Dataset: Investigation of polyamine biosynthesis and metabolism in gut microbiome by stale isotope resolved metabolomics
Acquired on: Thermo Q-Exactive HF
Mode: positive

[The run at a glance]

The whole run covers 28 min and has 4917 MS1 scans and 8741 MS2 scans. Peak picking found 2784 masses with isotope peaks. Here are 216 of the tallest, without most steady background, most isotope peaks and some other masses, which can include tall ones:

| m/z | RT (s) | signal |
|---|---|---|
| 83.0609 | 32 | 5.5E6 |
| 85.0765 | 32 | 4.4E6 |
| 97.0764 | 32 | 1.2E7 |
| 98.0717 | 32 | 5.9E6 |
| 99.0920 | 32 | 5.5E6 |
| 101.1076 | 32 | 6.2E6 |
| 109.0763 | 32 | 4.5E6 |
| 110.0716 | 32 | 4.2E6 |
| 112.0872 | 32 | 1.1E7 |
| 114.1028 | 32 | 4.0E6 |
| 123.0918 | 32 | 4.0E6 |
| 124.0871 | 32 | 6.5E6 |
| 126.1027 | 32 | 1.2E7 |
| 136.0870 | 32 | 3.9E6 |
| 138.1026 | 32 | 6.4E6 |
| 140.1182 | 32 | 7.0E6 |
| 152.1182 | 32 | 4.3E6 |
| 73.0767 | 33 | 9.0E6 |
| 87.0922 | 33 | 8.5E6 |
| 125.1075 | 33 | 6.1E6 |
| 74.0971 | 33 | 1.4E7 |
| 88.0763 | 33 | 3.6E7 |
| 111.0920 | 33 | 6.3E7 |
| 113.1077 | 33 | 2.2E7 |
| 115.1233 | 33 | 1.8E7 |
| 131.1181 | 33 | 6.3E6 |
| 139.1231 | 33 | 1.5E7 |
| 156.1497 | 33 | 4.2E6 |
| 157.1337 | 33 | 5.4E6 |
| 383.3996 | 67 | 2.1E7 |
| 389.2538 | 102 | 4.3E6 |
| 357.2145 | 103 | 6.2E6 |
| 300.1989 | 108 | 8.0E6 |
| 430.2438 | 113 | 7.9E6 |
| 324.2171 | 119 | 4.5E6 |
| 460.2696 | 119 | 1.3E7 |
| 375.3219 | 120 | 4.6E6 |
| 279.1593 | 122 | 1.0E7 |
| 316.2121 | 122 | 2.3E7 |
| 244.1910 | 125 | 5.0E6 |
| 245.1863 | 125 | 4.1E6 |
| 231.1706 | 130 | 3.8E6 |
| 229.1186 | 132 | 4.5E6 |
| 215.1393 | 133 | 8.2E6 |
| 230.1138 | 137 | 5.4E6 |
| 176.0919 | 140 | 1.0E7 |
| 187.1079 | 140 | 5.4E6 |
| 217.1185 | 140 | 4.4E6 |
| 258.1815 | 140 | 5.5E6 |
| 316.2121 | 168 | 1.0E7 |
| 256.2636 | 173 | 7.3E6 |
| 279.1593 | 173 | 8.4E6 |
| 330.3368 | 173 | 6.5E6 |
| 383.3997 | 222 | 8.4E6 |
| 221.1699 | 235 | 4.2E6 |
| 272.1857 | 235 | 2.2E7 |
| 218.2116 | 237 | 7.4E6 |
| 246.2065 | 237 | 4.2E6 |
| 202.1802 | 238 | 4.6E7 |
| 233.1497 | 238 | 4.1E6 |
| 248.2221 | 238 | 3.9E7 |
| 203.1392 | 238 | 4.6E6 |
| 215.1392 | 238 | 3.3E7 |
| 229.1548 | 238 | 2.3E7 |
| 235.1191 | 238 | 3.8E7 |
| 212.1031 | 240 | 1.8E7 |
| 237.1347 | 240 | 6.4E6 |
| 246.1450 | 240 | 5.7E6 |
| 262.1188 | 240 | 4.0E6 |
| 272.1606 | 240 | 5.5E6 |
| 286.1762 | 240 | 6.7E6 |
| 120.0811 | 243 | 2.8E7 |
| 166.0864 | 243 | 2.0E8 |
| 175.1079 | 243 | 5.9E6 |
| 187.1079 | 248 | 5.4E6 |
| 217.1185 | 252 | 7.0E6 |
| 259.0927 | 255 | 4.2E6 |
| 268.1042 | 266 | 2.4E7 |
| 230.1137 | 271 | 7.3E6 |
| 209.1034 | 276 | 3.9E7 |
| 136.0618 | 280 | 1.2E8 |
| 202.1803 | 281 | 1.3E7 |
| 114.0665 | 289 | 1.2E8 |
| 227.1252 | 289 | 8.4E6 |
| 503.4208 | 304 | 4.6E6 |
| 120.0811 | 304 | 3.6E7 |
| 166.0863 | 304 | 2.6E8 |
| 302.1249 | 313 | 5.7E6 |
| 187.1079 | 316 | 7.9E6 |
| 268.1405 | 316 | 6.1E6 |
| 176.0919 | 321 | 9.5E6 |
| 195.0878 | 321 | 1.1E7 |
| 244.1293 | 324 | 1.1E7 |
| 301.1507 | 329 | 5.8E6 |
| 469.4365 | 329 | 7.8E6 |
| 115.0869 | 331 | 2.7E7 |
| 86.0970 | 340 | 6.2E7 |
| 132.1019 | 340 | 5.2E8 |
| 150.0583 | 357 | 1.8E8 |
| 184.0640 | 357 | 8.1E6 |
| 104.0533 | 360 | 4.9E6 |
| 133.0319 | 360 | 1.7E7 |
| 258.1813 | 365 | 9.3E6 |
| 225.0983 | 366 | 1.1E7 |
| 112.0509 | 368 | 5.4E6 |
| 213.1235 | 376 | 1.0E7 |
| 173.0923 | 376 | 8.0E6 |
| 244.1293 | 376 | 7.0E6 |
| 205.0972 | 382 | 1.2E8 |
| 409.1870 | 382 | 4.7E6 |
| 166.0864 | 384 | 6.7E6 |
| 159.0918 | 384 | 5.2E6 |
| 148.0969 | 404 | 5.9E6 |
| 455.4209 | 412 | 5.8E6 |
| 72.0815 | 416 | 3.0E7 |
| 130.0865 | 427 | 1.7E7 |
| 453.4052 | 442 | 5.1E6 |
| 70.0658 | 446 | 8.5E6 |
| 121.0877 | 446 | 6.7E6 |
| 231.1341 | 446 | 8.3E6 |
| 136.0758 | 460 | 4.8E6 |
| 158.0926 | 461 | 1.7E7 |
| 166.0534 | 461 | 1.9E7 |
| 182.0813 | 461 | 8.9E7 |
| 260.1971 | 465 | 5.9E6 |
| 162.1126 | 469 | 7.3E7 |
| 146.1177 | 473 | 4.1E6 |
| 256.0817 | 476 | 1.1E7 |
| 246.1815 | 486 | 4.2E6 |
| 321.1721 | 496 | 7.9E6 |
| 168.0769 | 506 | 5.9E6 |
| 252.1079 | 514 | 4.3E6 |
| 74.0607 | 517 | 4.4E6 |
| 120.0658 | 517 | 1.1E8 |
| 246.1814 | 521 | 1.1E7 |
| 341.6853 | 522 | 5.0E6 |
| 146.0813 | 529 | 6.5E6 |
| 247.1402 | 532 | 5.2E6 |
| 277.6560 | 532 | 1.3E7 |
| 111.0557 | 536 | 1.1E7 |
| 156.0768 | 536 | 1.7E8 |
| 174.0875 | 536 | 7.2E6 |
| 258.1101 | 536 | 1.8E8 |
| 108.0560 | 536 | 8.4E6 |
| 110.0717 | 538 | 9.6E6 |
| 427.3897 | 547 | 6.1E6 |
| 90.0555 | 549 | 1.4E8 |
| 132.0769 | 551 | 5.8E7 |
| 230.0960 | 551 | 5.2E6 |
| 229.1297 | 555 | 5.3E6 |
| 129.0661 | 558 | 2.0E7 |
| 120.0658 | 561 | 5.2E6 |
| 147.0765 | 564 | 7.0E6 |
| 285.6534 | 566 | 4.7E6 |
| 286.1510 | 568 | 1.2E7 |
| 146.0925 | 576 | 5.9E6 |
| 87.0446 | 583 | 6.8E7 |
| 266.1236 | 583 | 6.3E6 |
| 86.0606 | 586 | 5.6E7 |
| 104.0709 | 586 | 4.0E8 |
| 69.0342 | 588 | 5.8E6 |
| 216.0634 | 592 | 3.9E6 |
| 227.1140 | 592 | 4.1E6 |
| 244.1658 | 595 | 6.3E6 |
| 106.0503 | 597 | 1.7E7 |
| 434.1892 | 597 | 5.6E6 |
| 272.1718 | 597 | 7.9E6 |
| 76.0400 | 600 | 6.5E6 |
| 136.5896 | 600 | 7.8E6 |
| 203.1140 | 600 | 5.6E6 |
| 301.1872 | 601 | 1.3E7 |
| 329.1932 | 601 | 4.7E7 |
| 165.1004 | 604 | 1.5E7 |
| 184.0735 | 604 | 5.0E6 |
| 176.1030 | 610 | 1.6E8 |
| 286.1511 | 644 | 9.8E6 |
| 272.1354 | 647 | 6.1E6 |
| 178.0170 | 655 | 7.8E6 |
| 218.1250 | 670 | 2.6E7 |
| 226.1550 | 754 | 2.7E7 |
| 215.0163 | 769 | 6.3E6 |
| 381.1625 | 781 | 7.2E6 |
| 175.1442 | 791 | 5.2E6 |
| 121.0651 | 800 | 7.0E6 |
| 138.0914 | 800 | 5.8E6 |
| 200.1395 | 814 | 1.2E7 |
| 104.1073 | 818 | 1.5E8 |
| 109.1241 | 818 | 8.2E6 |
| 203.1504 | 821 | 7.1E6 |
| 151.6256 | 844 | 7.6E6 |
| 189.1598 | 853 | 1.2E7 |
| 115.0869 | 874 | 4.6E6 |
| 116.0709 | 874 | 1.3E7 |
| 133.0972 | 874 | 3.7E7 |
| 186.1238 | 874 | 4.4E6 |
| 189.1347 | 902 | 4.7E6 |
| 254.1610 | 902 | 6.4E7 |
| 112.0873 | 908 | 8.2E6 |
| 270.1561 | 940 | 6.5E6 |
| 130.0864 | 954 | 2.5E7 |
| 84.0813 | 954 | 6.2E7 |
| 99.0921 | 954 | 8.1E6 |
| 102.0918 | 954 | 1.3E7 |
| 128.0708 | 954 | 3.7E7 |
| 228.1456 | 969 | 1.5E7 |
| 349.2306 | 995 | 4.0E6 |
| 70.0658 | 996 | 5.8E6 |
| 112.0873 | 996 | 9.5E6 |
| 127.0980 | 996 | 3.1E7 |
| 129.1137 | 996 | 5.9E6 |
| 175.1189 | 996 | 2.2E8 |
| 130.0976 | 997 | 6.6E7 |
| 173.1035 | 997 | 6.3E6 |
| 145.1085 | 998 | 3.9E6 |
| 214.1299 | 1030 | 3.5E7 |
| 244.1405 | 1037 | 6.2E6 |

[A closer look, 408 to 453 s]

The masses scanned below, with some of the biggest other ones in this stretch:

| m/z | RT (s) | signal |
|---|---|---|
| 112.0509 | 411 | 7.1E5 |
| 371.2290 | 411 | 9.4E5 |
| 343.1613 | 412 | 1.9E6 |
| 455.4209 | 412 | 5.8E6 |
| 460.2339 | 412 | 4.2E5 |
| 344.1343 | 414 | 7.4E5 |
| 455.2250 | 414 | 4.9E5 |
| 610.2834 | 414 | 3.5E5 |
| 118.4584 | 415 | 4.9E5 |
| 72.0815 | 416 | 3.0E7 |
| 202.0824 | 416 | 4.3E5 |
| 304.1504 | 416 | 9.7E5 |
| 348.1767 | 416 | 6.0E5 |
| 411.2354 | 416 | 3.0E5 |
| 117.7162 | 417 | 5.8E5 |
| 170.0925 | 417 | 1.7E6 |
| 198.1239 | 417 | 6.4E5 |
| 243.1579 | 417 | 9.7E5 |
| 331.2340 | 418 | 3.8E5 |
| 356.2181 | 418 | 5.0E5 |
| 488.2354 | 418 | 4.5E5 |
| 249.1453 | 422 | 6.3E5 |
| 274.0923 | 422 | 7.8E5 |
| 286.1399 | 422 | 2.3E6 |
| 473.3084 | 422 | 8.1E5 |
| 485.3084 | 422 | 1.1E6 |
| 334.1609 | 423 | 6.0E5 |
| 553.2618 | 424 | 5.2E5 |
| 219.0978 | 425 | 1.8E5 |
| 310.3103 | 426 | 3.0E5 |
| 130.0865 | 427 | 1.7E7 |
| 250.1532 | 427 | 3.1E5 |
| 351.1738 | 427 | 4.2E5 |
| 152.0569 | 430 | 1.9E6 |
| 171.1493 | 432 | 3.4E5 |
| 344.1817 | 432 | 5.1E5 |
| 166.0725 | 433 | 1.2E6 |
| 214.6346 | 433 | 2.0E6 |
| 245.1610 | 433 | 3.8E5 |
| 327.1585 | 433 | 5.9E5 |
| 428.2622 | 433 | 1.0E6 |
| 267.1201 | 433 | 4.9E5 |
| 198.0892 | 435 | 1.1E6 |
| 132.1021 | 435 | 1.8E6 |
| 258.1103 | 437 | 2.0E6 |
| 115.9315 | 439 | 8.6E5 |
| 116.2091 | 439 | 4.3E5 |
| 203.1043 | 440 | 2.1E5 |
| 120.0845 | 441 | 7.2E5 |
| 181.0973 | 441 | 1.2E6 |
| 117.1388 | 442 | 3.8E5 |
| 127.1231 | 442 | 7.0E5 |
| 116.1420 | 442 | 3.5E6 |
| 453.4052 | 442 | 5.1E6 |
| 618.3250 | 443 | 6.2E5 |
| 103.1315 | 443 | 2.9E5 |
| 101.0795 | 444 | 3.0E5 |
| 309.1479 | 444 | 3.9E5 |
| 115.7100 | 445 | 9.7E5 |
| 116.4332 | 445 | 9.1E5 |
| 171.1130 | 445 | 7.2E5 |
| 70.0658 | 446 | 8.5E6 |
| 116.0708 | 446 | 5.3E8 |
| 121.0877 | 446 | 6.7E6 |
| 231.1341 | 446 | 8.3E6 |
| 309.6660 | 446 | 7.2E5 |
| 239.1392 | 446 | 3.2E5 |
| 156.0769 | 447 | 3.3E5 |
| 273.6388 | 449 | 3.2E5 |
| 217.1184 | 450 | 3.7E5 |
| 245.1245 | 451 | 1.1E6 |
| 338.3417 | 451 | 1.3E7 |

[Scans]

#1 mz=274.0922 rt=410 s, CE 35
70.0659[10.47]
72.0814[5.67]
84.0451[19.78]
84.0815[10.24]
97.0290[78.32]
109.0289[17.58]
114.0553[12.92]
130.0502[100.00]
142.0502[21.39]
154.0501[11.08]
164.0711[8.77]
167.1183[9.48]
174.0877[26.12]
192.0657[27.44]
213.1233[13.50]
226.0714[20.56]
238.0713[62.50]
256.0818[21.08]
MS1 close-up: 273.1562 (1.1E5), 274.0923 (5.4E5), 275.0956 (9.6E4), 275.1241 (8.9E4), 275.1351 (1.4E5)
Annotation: Composition C11H16NO7+; not identified further. Confidence 0.99. Class: Carboxylic acids and derivatives.
Peaks: m/z 256.0818 C11H14NO6+ | m/z 238.0713 C11H12NO5+ | m/z 226.0714 C10H12NO5+ | m/z 192.0657 C10H10NO3+ | m/z 164.0711 C9H10NO2+ | m/z 154.0501 C7H8NO3+ | m/z 142.0502 C6H8NO3+ | m/z 130.0502 C5H8NO3+ | m/z 114.0553 C5H8NO2+ | m/z 109.0289 C6H5O2+ | m/z 97.0290 C5H5O2+ | m/z 84.0815 C5H10N+ | m/z 84.0451 C4H6NO+ | m/z 72.0814 C4H10N+ | m/z 70.0659 C4H8N+
Structure candidates for C11H17NO8 [M+H-H2O]+, most likely first: N-Fructosyl pyroglutamate, O=C(O)C1CCC(=O)N1CC1(O)OC(CO)C(O)C1O, p=0.12 | O=C(O)C1CCC(=O)N1CC1(O)OCC(O)C(O)C1O, p=0.07 | O=C(CN1C(=O)CCC1C(=O)O)C(O)C(O)C(O)CO, p=0.04 | something else, p=0.77

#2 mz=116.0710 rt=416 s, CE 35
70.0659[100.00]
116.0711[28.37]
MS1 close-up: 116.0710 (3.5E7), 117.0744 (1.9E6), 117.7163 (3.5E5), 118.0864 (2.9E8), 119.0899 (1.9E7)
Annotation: Composition C5H10NO2+; not identified further. May be an in-source fragment. Confidence 1.00.
Peaks: m/z 116.0711 C5H10NO2+ precursor | m/z 70.0659 C4H8N+

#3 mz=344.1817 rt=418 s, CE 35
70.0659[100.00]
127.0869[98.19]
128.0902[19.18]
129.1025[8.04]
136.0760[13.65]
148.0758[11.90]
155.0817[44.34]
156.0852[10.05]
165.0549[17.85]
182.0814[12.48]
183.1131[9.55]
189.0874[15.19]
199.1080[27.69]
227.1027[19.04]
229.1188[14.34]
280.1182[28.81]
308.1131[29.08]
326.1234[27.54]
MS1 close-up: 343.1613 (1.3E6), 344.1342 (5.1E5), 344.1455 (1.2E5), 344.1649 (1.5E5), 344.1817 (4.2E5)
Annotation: Likely formula C15H25N3O6 ([M+H]+, ion C15H26N3O6+). Confidence 0.99.
Peaks: m/z 280.1182 C14H18NO5+ | m/z 229.1188 C10H17N2O4+ | m/z 227.1027 C10H15N2O4+ | m/z 199.1080 C9H15N2O3+ | m/z 189.0874 C7H13N2O4+ | m/z 183.1131 C9H15N2O2+ | m/z 182.0814 C9H12NO3+ | m/z 165.0549 C9H9O3+ | m/z 155.0817 C7H11N2O2+ | m/z 148.0758 C9H10NO+ | m/z 136.0760 C8H10NO+ | m/z 129.1025 C6H13N2O+ | m/z 127.0869 C6H11N2O+ | m/z 70.0659 C4H8N+

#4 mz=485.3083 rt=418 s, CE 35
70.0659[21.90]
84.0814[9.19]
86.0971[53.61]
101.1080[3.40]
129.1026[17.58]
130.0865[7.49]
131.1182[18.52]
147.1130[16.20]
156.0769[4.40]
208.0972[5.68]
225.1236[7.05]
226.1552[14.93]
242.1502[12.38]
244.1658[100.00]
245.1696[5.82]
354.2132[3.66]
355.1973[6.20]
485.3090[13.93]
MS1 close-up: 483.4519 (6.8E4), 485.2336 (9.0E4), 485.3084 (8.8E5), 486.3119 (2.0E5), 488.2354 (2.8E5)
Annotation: Likely formula C22H40N6O6 ([M+H]+, ion C22H41N6O6+). Confidence 0.97. Class: Polypeptides.
Peaks: m/z 485.3090 C22H41N6O6+ precursor | m/z 244.1658 C11H22N3O3+ | m/z 242.1502 C11H20N3O3+ | m/z 226.1552 C11H20N3O2+ | m/z 225.1236 C11H17N2O3+ | m/z 208.0972 C11H14NO3+ | m/z 156.0769 C6H10N3O2+ | m/z 147.1130 C6H15N2O2+ | m/z 131.1182 C6H15N2O+ | m/z 130.0865 C6H12NO2+ | m/z 129.1026 C6H13N2O+ | m/z 86.0971 C5H12N+ | m/z 84.0814 C5H10N+ | m/z 70.0659 C4H8N+
Structure candidates for C22H40N6O6 [M+H]+, most likely first: CCC(C)C(N)C(=O)NC(CCC(N)=O)C(=O)N1CCCC1C(=O)NC(CCCCN)C(=O)O (in silico), p=0.17 | CC(C)CC(N)C(=O)NC(CCC(N)=O)C(=O)N1CCCC1C(=O)NC(CCCCN)C(=O)O (in silico), p=0.03 | something else, p=0.80

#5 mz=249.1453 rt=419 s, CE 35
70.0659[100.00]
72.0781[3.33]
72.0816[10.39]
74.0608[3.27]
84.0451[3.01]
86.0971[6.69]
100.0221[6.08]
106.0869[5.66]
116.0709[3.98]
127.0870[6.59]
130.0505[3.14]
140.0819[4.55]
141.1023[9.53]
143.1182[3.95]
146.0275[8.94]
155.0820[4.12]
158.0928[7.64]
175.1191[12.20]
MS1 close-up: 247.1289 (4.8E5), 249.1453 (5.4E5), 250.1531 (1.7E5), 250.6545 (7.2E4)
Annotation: Best ion formula, uncertain: C10H21N2O5+. This ion alone may not settle the call. Confidence 0.62.
Peaks: m/z 155.0820 C7H11N2O2+ | m/z 141.1023 C7H13N2O+ | m/z 127.0870 C6H11N2O+ | m/z 106.0869 C4H12NO2+ | m/z 86.0971 C5H12N+ | m/z 72.0816 C4H10N+ | m/z 70.0659 C4H8N+

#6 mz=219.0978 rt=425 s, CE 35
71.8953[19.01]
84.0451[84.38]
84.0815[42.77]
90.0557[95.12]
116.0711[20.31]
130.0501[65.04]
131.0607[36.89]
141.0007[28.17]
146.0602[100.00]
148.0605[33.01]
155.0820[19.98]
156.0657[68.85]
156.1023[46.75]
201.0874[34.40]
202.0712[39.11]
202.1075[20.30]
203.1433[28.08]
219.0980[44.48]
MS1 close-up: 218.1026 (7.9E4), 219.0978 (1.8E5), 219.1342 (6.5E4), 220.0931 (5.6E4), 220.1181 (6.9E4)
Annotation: Likely formula C8H14N2O5 ([M+H]+, ion C8H15N2O5+). Confidence 0.98. Class: Carboxylic acids and derivatives.
Peaks: m/z 219.0980 C8H15N2O5+ precursor | m/z 202.0712 C8H12NO5+ | m/z 201.0874 C8H13N2O4+ | m/z 156.0657 C7H10NO3+ | m/z 155.0820 C7H11N2O2+ | m/z 148.0605 C5H10NO4+ | m/z 130.0501 C5H8NO3+ | m/z 116.0711 C5H10NO2+ | m/z 90.0557 C3H8NO2+ | m/z 84.0815 C5H10N+ | m/z 84.0451 C4H6NO+
Structure candidates for C8H14N2O5 [M+H]+, most likely first: CC(NC(=O)CCC(N)C(=O)O)C(=O)O, p=0.22 | something else, p=0.78

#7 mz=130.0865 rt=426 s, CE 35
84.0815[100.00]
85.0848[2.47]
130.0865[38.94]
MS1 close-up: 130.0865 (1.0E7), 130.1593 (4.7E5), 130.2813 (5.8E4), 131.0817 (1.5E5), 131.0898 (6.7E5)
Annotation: Likely formula C6H11NO2 ([M+H]+, ion C6H12NO2+). Confidence 0.78.
Peaks: m/z 130.0865 C6H12NO2+ precursor | m/z 84.0815 C5H10N+

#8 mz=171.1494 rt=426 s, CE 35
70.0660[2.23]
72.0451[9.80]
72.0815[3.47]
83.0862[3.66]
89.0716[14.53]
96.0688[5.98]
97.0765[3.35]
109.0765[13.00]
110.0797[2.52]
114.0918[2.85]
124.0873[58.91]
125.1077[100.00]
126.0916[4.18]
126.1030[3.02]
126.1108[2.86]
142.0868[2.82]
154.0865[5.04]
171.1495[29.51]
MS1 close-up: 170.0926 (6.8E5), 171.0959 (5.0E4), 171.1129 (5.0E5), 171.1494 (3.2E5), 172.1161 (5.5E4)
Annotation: Likely formula C9H18N2O ([M+H]+, ion C9H19N2O+). Confidence 0.92.
Peaks: m/z 171.1495 C9H19N2O+ precursor | m/z 126.0916 C7H12NO+ | m/z 125.1077 C7H13N2+ | m/z 109.0765 C6H9N2+ | m/z 89.0716 C3H9N2O+ | m/z 72.0451 C3H6NO+

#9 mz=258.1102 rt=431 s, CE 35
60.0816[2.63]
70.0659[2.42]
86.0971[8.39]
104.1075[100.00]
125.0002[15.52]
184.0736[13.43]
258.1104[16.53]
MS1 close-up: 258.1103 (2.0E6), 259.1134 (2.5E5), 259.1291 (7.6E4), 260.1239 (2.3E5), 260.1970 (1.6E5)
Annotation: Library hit: Glycero-3-phosphocholine; C8H20NO6P; [M+H]+; C[N+](C)(C)CCOP(=O)([O-])OCC(O)CO.
Peaks: m/z 258.1104 C8H21NO6P+ precursor | m/z 184.0736 C5H15NO4P+ | m/z 125.0002 C2H6O4P+ | m/z 104.1075 C5H14NO+ | m/z 86.0971 C5H12N+ | m/z 60.0816 C3H10N+

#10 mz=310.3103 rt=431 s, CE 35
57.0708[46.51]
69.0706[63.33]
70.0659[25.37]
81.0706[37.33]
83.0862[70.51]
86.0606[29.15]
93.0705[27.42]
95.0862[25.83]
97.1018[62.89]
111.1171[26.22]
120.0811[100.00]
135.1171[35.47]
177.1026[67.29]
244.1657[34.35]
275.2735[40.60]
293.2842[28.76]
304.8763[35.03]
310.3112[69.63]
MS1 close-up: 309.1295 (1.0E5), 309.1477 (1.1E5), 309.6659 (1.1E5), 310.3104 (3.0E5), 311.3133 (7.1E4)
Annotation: Likely formula C20H39NO ([M+H]+, ion C20H40NO+). Confidence 0.75.
Peaks: m/z 310.3112 C20H40NO+ precursor | m/z 293.2842 C20H37O+ | m/z 275.2735 C20H35+ | m/z 135.1171 C10H15+ | m/z 111.1171 C8H15+ | m/z 97.1018 C7H13+ | m/z 95.0862 C7H11+ | m/z 93.0705 C7H9+ | m/z 86.0606 C4H8NO+ | m/z 83.0862 C6H11+ | m/z 81.0706 C6H9+ | m/z 70.0659 C4H8N+ | m/z 69.0706 C5H9+ | m/z 57.0708 C4H9+

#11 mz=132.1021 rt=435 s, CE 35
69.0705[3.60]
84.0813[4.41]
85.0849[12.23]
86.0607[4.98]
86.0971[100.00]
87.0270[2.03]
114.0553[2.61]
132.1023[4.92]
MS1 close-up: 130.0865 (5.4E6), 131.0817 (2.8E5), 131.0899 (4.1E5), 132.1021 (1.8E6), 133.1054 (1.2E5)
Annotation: Tentatively Isoleucine, CCC(C)C(N)C(=O)O or a related isomer (C6H13NO2, [M+H]+). Confidence 0.51. Class: Carboxylic acids and derivatives.
Peaks: m/z 132.1023 C6H14NO2+ precursor | m/z 86.0971 C5H12N+ | m/z 86.0607 C4H8NO+ | m/z 84.0813 C5H10N+
Structure candidates for C6H13NO2 [M+H]+, most likely first: Isoleucine, CCC(C)C(N)C(=O)O, p=0.41 | Leucine, CC(C)CC(N)C(=O)O, p=0.09 | Norleucine, CCCCC(N)C(=O)O, p=0.03 | something else, p=0.47

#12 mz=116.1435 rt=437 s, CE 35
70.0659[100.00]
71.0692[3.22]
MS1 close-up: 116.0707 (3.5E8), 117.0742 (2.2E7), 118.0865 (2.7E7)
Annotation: Best ion formula, uncertain: C7H18N+. Some main peaks are unassigned, so the spectrum may be mixed. The spectrum may be mixed.

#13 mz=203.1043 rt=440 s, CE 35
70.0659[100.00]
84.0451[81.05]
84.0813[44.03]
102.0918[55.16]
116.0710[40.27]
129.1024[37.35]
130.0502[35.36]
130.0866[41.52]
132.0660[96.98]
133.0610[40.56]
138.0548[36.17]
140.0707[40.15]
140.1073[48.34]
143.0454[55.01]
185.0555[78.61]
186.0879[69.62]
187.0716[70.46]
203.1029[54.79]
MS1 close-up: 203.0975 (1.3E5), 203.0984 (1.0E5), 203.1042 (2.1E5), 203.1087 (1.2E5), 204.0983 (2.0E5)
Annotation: Fragments with one fitting formula: 143.0454 C5H7N2O3+, 140.1073 C8H14NO+, 140.0707 C7H10NO2+, 132.0660 C5H10NO3+, 130.0866 C6H12NO2+, 130.0502 C5H8NO3+, 129.1024 C6H13N2O+, 116.0710 C5H10NO2+, 102.0918 C5H12NO+, 84.0813 C5H10N+, 84.0451 C4H6NO+, 70.0659 C4H8N+. No confident formula. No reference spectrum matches. The spectrum may be mixed.

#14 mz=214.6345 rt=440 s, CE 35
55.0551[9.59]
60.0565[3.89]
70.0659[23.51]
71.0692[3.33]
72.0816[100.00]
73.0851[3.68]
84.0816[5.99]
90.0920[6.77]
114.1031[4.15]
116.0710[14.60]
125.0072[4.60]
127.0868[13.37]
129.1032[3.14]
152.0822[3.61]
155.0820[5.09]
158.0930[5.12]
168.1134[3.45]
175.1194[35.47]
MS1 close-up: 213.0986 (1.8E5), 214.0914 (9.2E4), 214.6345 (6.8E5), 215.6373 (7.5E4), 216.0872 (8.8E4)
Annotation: No confident formula. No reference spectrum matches.

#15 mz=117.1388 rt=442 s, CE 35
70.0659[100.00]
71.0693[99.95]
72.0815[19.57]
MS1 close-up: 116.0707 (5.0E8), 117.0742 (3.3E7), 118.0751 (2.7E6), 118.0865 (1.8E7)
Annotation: Best ion formula, uncertain: C6H17N2+. Some main peaks are unassigned, so the spectrum may be mixed. The spectrum may be mixed.

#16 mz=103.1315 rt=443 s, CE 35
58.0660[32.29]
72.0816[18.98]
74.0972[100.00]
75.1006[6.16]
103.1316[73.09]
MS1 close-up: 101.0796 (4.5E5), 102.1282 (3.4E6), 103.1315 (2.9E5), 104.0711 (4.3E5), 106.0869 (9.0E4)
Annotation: Tentatively Triethylamine, CCN(CC)CC (C6H15N, [M+H]+). Confidence 0.68. Class: Organonitrogen compounds. What was isolated is the M+1 isotope of that ion.

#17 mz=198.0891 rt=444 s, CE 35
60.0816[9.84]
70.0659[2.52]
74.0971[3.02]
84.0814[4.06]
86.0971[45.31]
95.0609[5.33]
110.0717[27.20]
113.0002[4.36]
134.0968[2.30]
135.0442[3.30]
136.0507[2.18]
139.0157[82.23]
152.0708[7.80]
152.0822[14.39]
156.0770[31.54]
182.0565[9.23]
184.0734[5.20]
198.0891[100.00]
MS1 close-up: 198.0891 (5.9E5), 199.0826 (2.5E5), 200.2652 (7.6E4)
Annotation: Likely formula C8H17NO2 ([M+K]+, ion C8H17KNO2+). Confidence 0.90. Class: Carboxylic acids and derivatives. This ion alone may not settle the call.
Peaks: m/z 198.0891 C8H17KNO2+ precursor | m/z 139.0157 C5H8KO2+ | m/z 113.0002 C3H6KO2+ | m/z 86.0971 C5H12N+ | m/z 84.0814 C5H10N+ | m/z 60.0816 C3H10N+

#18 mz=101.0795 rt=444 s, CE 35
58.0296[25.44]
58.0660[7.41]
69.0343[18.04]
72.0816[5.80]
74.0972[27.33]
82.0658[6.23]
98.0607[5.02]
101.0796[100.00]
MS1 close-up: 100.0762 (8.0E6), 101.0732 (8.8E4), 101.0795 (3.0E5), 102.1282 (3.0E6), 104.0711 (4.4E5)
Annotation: No confident formula. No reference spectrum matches.

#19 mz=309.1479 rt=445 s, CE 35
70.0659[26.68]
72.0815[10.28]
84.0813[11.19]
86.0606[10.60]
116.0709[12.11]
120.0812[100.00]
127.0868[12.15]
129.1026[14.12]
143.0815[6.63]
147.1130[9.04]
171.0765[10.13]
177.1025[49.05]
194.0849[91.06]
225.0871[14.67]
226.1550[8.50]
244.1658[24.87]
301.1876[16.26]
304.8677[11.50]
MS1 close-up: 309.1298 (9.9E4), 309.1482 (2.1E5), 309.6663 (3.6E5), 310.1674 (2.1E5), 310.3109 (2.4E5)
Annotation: Ranked ion formulas (unconfirmed): C12H25N2O5S+ 0.54. The first would be C12H24N2O5S as [M+H]+. If C12H25N2O5S+: fragments: 194.0849 C7H16NO3S+, 177.1025 C10H13N2O+, 171.0765 C7H11N2O3+, 147.1130 C6H15N2O2+, 143.0815 C6H11N2O2+, 129.1026 C6H13N2O+, 127.0868 C6H11N2O+, 120.0812 C8H10N+, 116.0709 C5H10NO2+, 86.0606 C4H8NO+, 84.0813 C5H10N+, 72.0815 C4H10N+, 70.0659 C4H8N+. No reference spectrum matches. The spectrum may be mixed.

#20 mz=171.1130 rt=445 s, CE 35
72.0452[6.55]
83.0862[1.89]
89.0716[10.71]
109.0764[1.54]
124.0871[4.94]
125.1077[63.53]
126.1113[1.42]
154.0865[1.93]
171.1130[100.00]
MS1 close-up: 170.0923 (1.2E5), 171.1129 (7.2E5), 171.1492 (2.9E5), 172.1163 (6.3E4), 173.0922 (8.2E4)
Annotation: Likely formula C8H14N2O2 ([M+H]+, ion C8H15N2O2+). Confidence 0.96.
Peaks: m/z 171.1130 C8H15N2O2+ precursor | m/z 125.1077 C7H13N2+ | m/z 89.0716 C3H9N2O+ | m/z 72.0452 C3H6NO+

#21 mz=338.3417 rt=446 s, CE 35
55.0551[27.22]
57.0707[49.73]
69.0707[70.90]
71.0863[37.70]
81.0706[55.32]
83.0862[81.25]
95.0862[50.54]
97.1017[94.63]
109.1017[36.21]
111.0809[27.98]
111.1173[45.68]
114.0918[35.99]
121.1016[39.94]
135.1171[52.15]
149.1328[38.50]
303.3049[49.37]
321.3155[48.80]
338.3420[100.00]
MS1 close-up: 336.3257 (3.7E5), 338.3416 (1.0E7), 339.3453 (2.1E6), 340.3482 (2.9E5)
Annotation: [M+H]+ of FA 22:1 amide, C22H43NO; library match, given at the level the spectrum supports. Double-bond position and branching are not determined.
Peaks: m/z 338.3420 C22H44NO+ precursor | m/z 321.3155 C22H41O+ | m/z 303.3049 C22H39+ | m/z 149.1328 C11H17+ | m/z 135.1171 C10H15+ | m/z 121.1016 C9H13+ | m/z 114.0918 C6H12NO+ | m/z 111.1173 C8H15+ | m/z 111.0809 C7H11O+ | m/z 109.1017 C8H13+ | m/z 97.1017 C7H13+ | m/z 95.0862 C7H11+ | m/z 83.0862 C6H11+ | m/z 81.0706 C6H9+ | m/z 71.0863 C5H11+ | m/z 69.0707 C5H9+ | m/z 57.0707 C4H9+ | m/z 55.0551 C4H7+

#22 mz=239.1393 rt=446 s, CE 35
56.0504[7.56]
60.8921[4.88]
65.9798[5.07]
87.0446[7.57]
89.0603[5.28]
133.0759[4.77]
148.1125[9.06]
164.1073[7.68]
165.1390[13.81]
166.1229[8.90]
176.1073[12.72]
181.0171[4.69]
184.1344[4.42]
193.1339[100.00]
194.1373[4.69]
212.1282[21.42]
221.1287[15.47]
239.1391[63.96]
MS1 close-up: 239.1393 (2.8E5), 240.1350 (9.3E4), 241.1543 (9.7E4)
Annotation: Composition C12H19N2O3+; not identified further. Confidence 0.98.
Peaks: m/z 239.1391 C12H19N2O3+ precursor | m/z 221.1287 C12H17N2O2+ | m/z 212.1282 C11H18NO3+ | m/z 193.1339 C11H17N2O+ | m/z 184.1344 C10H18NO2+ | m/z 176.1073 C11H14NO+ | m/z 166.1229 C10H16NO+ | m/z 165.1390 C10H17N2+ | m/z 164.1073 C10H14NO+ | m/z 148.1125 C10H14N+ | m/z 133.0759 C8H9N2+ | m/z 87.0446 C4H7O2+ | m/z 56.0504 C3H6N+
Structure candidates for C12H18N2O3 [M+H]+, most likely first: O=C(O)C1C2CNCC(C2)C2CCCC(=O)N21, p=0.04 | 2-amino-6-(2-formyl-5-methylpyrrol-1-yl)hexanoic acid, Cc1ccc(C=O)n1CCCCC(N)C(=O)O (in silico), p=0.04 | O=C(O)C1CC2(CN1)CC1(CCCC1)NC2=O, p=0.03 | something else, p=0.89

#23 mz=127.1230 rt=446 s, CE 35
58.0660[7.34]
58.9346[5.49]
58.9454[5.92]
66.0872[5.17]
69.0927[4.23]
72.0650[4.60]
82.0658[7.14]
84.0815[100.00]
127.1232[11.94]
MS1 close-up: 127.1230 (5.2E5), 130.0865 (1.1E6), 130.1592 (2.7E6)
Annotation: Composition C7H15N2+; not identified further. Confidence 1.00.
Peaks: m/z 127.1232 C7H15N2+ precursor | m/z 84.0815 C5H10N+ | m/z 82.0658 C5H8N+ | m/z 58.0660 C3H8N+

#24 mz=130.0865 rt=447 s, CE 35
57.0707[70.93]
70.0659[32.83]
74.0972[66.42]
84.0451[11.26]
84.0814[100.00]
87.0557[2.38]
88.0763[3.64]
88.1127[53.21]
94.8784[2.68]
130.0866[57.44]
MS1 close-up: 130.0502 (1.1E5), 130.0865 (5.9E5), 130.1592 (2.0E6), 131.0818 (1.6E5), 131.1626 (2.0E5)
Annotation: Composition C6H12NO2+; not identified further. May be an in-source fragment. Confidence 1.00.
Peaks: m/z 130.0866 C6H12NO2+ precursor | m/z 84.0814 C5H10N+ | m/z 84.0451 C4H6NO+ | m/z 74.0972 C4H12N+ | m/z 70.0659 C4H8N+ | m/z 57.0707 C4H9+

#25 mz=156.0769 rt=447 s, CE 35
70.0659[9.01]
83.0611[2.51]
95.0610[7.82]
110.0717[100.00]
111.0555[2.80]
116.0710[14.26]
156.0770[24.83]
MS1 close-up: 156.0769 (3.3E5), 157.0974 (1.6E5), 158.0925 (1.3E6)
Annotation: Composition C6H10N3O2+; not identified further. Confidence 1.00. Class: Carboxylic acids and derivatives.
Peaks: m/z 156.0770 C6H10N3O2+ precursor | m/z 116.0710 C5H10NO2+ | m/z 110.0717 C5H8N3+ | m/z 95.0610 C5H7N2+ | m/z 70.0659 C4H8N+

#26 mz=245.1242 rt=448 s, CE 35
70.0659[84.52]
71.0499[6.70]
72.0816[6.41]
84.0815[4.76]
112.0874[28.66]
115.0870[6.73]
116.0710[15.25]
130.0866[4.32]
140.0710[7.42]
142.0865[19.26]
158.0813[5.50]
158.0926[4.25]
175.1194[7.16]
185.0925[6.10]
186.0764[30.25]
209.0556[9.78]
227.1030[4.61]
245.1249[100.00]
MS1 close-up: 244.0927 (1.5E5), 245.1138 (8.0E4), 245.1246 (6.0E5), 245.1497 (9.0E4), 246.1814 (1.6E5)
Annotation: Likely formula C9H16N4O4 ([M+H]+, ion C9H17N4O4+). Confidence 0.89. Class: Carboxylic acids and derivatives.
Peaks: m/z 245.1249 C9H17N4O4+ precursor | m/z 186.0764 C8H12NO4+ | m/z 185.0925 C8H13N2O3+ | m/z 175.1194 C6H15N4O2+ | m/z 158.0926 C6H12N3O2+ | m/z 158.0813 C7H12NO3+ | m/z 142.0865 C7H12NO2+ | m/z 140.0710 C7H10NO2+ | m/z 130.0866 C6H12NO2+ | m/z 116.0710 C5H10NO2+ | m/z 115.0870 C5H11N2O+ | m/z 112.0874 C5H10N3+ | m/z 84.0815 C5H10N+ | m/z 72.0816 C4H10N+ | m/z 71.0499 C4H7O+ | m/z 70.0659 C4H8N+
Structure candidates for C9H16N4O4 [M+H]+, most likely first: CC(=O)C(=O)OC(=O)C(N)CCCN=C(N)N, p=0.13 | CC(=O)C(=O)NC(CCCNC(=N)N)C(=O)O (in silico), p=0.06 | something else, p=0.81

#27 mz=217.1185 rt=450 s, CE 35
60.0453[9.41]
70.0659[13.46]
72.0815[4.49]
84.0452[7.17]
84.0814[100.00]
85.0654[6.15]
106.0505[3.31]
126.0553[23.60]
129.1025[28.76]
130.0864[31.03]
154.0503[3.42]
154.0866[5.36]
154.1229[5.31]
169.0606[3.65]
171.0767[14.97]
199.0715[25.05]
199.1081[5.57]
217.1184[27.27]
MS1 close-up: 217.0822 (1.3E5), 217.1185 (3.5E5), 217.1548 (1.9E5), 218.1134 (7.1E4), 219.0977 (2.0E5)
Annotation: Likely formula C9H16N2O4 ([M+H]+, ion C9H17N2O4+). Confidence 0.88. Class: Carboxylic acids and derivatives.
Peaks: m/z 217.1184 C9H17N2O4+ precursor | m/z 199.1081 C9H15N2O3+ | m/z 171.0767 C7H11N2O3+ | m/z 154.0866 C8H12NO2+ | m/z 130.0864 C6H12NO2+ | m/z 129.1025 C6H13N2O+ | m/z 126.0553 C6H8NO2+ | m/z 85.0654 C5H9O+ | m/z 84.0814 C5H10N+ | m/z 84.0452 C4H6NO+ | m/z 72.0815 C4H10N+ | m/z 70.0659 C4H8N+ | m/z 60.0453 C2H6NO+

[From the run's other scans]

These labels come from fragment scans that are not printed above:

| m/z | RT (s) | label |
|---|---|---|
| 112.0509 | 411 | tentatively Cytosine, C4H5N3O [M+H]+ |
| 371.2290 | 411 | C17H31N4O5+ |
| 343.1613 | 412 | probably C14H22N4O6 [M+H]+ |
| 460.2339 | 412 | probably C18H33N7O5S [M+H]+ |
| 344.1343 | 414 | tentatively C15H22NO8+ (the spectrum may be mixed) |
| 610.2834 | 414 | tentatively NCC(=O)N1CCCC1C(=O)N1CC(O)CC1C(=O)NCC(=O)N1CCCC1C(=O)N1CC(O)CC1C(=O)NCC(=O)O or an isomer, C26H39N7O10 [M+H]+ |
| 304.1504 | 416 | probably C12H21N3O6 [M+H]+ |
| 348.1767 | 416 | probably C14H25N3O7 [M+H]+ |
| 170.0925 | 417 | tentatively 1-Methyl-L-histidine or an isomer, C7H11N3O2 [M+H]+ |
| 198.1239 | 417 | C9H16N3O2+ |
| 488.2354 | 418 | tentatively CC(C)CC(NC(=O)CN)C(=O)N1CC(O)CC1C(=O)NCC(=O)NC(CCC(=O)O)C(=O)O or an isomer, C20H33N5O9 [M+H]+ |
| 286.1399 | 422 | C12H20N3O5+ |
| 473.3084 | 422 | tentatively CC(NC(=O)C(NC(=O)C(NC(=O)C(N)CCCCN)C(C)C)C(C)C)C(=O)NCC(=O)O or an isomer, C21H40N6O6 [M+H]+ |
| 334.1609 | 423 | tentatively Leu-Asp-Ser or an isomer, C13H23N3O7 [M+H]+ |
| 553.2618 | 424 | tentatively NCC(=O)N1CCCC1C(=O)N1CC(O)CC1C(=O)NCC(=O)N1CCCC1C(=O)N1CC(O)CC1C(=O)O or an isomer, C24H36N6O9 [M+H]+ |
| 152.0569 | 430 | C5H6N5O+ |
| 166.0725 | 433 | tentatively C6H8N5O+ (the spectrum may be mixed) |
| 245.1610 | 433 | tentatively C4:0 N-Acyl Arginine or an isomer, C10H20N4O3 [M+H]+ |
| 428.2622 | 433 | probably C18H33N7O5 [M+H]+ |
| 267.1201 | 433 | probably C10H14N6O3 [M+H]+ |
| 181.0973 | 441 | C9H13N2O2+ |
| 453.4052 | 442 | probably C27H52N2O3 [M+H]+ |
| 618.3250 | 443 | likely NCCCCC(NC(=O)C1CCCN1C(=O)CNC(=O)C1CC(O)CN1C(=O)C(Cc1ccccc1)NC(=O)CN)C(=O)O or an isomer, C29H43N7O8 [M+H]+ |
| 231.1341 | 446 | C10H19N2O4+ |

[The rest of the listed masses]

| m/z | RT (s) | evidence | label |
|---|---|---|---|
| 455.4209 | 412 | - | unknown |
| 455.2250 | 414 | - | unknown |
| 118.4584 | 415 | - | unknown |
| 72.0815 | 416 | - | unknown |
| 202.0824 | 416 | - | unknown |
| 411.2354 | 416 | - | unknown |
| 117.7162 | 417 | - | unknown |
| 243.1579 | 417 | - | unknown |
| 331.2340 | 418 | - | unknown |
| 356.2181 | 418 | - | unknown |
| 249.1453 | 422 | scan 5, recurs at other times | tentatively C10H21N2O5+ (perhaps background, or a peak's tail) |
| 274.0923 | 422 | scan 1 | C11H16NO7+ |
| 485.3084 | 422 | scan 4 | probably C22H40N6O6 [M+H]+ |
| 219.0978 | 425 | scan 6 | probably C8H14N2O5 [M+H]+ |
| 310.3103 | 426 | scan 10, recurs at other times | probably C20H39NO [M+H]+ (perhaps background, or a peak's tail) |
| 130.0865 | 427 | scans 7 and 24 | probably C6H11NO2 [M+H]+ |
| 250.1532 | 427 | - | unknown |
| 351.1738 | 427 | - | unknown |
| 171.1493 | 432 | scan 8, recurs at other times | probably C9H18N2O [M+H]+ (perhaps background, or a peak's tail) |
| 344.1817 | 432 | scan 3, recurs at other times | probably C15H25N3O6 [M+H]+ (perhaps background, or a peak's tail) |
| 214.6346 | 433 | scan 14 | unknown |
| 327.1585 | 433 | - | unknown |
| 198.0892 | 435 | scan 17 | probably C8H17NO2 [M+K]+ |
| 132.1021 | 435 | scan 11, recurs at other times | tentatively Isoleucine or an isomer, C6H13NO2 [M+H]+ (perhaps background, or a peak's tail) |
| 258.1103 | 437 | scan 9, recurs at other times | putatively Glycero-3-phosphocholine, C8H20NO6P [M+H]+ (perhaps background, or a peak's tail) |
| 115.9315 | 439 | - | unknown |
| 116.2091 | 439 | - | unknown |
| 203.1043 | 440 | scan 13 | unknown |
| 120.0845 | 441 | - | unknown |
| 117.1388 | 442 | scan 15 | tentatively C6H17N2+ (the spectrum may be mixed) |
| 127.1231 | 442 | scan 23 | C7H15N2+ |
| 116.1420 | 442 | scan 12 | tentatively C7H18N+ (the spectrum may be mixed) |
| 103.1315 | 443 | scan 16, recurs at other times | perhaps an isotope peak of C6H16N+ (perhaps background, or a peak's tail) |
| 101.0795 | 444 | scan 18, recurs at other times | unknown (perhaps background, or a peak's tail) |
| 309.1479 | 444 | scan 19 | unknown |
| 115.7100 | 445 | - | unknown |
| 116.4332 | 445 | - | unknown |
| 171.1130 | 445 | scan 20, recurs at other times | probably C8H14N2O2 [M+H]+ (perhaps background, or a peak's tail) |
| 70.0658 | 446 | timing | probably an in-source fragment of the molecule that gives 116.0708 (C5H10NO2+) |
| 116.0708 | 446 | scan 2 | C5H10NO2+ |
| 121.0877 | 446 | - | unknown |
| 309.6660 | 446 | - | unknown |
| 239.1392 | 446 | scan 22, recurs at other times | C12H19N2O3+ (perhaps background, or a peak's tail) |
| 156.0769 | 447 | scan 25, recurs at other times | C6H10N3O2+ (perhaps background, or a peak's tail) |
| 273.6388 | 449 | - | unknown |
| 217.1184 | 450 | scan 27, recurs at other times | probably C9H16N2O4 [M+H]+ (perhaps background, or a peak's tail) |
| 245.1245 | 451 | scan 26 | probably C9H16N4O4 [M+H]+ |
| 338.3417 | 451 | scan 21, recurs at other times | putatively FA 22:1 amide, C22H43NO [M+H]+, usually a lab contaminant (perhaps background, or a peak's tail) |